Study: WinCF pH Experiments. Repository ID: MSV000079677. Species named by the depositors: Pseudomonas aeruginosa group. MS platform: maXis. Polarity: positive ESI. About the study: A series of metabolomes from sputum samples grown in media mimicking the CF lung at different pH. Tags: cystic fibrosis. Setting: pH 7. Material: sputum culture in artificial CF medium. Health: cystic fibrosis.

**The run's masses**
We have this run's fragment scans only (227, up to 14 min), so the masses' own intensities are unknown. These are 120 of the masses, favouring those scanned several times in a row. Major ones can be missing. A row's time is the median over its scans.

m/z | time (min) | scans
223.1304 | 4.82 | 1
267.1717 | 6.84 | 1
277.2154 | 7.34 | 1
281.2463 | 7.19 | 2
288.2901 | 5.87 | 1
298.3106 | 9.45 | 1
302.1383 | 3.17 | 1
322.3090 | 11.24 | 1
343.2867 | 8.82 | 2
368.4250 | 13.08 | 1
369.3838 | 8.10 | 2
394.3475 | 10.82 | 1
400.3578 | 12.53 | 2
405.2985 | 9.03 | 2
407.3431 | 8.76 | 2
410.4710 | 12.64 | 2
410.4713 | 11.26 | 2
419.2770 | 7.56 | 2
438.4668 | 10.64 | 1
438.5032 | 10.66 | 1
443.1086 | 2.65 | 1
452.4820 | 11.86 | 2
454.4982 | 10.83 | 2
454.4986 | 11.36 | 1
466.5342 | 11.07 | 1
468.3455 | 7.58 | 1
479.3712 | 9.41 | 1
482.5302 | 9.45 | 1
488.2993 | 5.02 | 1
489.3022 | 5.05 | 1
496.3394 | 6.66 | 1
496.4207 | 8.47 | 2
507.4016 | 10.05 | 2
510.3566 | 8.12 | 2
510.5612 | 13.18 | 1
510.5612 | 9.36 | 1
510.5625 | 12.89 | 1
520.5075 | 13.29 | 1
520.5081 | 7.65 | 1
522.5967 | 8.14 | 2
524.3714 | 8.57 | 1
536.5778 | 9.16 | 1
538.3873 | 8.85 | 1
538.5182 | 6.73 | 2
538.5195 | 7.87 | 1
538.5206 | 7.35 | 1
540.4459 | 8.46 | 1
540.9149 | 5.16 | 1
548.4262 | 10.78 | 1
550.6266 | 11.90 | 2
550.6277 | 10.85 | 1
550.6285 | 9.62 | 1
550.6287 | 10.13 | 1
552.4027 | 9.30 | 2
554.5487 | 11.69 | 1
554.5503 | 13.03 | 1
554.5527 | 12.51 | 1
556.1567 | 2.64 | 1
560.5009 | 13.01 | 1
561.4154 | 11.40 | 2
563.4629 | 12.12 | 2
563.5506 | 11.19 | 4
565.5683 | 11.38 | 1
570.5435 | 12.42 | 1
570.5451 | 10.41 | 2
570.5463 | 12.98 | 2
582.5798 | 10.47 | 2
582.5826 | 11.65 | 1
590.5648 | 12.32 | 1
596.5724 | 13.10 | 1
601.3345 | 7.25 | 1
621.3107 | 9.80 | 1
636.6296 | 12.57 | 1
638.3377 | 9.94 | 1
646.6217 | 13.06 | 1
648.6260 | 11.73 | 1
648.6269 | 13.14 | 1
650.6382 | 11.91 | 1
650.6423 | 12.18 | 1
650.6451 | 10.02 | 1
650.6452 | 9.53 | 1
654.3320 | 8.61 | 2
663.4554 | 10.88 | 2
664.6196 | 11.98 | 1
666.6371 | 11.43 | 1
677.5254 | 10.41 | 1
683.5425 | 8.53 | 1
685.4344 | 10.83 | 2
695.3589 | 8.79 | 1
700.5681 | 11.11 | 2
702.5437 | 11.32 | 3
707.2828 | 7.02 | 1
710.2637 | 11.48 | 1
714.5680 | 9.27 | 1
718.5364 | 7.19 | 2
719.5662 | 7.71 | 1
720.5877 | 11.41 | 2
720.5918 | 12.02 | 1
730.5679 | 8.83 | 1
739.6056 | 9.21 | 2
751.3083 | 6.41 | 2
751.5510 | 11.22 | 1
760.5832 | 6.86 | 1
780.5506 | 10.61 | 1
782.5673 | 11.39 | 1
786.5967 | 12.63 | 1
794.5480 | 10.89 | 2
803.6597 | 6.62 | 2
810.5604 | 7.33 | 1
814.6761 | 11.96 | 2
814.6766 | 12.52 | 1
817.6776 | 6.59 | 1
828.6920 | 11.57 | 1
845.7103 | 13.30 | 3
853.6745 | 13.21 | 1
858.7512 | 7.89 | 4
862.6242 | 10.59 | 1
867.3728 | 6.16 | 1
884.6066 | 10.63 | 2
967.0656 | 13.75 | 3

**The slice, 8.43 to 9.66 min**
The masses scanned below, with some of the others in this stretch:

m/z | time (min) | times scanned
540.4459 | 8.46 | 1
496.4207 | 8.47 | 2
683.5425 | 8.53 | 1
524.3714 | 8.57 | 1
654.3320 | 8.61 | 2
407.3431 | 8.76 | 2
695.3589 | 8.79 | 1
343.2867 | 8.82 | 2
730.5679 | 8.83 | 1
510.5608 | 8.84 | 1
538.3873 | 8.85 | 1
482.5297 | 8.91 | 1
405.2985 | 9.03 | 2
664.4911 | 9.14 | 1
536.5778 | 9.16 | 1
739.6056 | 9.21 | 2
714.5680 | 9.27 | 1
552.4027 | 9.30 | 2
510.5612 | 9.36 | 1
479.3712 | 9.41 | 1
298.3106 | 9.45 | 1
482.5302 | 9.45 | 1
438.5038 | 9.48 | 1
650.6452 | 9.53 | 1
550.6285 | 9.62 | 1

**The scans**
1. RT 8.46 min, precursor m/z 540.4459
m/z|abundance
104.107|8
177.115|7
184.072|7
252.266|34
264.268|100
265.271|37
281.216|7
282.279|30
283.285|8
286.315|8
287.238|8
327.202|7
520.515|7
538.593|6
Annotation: Best ion formula, uncertain: C28H62NO8+. A better scan would help confirm this. Confidence 0.72.
Fragment ions:
- m/z 264.268 C18H34N+
- m/z 282.279 C18H36NO+
- m/z 287.238 C20H31O+
- m/z 327.202 C14H31O8+

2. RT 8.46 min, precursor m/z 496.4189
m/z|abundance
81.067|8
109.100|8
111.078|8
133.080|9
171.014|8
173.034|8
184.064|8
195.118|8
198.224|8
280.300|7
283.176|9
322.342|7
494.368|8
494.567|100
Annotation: Best ion formula, uncertain: C26H58NO7+. A better scan would help confirm this. Some main peaks are unassigned, so the spectrum may be mixed.

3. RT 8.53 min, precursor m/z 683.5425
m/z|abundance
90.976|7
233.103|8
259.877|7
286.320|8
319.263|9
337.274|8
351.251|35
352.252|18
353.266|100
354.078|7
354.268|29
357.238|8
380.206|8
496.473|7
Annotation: Best ion formula, uncertain: C38H76NaO8+. A better scan would help confirm this. Confidence 0.78.
Fragment ions:
- m/z 233.103 C10H17O6+
- m/z 319.263 C21H35O2+
- m/z 337.274 C21H37O3+

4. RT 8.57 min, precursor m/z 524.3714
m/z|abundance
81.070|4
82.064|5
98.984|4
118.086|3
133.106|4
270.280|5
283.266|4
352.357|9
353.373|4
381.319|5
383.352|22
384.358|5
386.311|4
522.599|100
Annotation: Best ion formula, uncertain: C26H55NO7P+. Some main peaks are unassigned, so the spectrum may be mixed.

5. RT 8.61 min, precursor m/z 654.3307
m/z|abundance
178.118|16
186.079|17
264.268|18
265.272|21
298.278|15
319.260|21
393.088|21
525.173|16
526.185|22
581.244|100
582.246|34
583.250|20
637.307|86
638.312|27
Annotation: Best ion formula, uncertain: C33H54NO8P2+. The call may need more than this one scan. Confidence 0.64.
Fragment ions:
- m/z 264.268 C18H34N+
- m/z 526.185 C25H36O8P2+•
- m/z 581.244 C29H43O8P2+ (C4H11N lost)
- m/z 637.307 C33H51O8P2+ (NH3 lost)

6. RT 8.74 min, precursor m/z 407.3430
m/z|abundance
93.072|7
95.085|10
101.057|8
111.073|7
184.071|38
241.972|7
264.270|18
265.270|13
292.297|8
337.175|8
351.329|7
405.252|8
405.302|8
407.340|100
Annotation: Small ions: 95.085 C7H11+. No formula scored well. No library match.

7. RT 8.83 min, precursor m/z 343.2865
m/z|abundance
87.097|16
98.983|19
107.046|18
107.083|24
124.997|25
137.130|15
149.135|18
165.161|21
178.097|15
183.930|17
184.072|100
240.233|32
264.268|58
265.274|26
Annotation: No formula scored well. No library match.

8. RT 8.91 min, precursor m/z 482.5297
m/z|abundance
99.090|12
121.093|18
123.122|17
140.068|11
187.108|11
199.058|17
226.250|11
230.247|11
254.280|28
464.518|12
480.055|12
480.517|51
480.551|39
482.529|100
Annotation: The ion is C32H68NO+. A better scan would help confirm this. Some main peaks are unassigned, so the spectrum may be mixed.

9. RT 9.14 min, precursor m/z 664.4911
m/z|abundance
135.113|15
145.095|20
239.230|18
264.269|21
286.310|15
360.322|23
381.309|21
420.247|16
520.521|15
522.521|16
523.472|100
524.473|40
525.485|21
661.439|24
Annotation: Best ion formula, uncertain: C35H71NO8P+. Confidence 0.79.
Fragment ions:
- m/z 264.269 C18H34N+
- m/z 286.310 C18H40NO+
- m/z 522.521 C34H68NO2+ (CH3O6P lost)
- m/z 523.472 C33H63O4+ (C2H8NO4P lost)
- m/z 525.485 C33H65O4+ (C2H6NO4P lost)

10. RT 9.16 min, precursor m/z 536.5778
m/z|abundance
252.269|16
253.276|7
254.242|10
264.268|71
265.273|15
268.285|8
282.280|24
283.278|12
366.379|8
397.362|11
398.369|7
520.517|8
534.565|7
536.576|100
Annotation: Best ion formula, uncertain: C36H74NO+. A better scan would help confirm this. Confidence 0.70.
Fragment ions:
- m/z 252.269 C17H34N+
- m/z 264.268 C18H34N+
- m/z 282.280 C18H36NO+
- m/z 536.576 C36H74NO+ (precursor)

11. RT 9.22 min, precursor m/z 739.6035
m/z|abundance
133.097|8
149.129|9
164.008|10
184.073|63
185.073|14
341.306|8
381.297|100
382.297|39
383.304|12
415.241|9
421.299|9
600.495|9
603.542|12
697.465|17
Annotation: Small ions: 133.097 C5H13N2O2+. No formula scored well. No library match.

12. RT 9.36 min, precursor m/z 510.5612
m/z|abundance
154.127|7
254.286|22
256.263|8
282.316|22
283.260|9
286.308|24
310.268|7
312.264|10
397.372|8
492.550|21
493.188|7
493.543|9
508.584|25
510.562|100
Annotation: Best ion formula, uncertain: C34H72NO+.

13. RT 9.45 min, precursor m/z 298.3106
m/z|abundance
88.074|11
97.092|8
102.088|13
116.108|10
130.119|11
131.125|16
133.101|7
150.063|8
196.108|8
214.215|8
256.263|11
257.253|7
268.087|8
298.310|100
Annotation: Best ion formula, uncertain: C19H40NO+.

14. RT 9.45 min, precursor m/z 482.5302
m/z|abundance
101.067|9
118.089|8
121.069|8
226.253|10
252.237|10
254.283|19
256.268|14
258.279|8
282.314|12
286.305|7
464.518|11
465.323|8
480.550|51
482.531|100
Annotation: The ion is C32H68NO+. A better scan would help confirm this.

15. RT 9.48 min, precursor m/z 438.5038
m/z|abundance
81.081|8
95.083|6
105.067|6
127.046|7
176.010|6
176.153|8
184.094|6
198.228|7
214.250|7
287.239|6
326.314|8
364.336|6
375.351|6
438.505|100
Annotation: Best ion formula, uncertain: C30H64N+. A better scan would help confirm this.

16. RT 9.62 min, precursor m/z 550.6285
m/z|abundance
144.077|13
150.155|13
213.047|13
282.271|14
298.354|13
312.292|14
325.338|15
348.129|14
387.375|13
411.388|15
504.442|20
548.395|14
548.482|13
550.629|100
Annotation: Best ion formula, uncertain: C38H80N+. Some main peaks are unassigned, so the spectrum may be mixed.

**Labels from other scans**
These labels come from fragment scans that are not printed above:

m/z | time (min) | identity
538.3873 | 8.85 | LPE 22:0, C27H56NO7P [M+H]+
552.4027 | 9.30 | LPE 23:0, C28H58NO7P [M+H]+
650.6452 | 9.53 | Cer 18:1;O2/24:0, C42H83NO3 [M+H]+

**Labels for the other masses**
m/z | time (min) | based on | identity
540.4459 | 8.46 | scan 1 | tentatively C28H62NO8+
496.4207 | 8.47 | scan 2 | tentatively C26H58NO7+ (the spectrum may be mixed)
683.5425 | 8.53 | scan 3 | tentatively C38H76NaO8+
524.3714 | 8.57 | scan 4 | tentatively C26H55NO7P+ (the spectrum may be mixed)
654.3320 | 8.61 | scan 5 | tentatively C33H54NO8P2+
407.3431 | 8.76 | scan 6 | unlabelled
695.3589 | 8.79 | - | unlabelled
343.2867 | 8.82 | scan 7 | unlabelled
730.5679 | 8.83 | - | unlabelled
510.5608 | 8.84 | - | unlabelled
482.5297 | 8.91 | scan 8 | probably C32H68NO+ (the spectrum may be mixed)
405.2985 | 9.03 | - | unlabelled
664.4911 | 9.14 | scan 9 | tentatively C35H71NO8P+
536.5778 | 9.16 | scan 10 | tentatively C36H74NO+
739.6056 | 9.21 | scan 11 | unlabelled
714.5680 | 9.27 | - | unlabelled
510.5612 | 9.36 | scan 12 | tentatively C34H72NO+
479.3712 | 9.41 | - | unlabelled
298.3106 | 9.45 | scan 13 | tentatively C19H40NO+
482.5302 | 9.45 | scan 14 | probably C32H68NO+
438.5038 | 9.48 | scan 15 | tentatively C30H64N+
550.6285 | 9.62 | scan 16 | tentatively C38H80N+ (the spectrum may be mixed)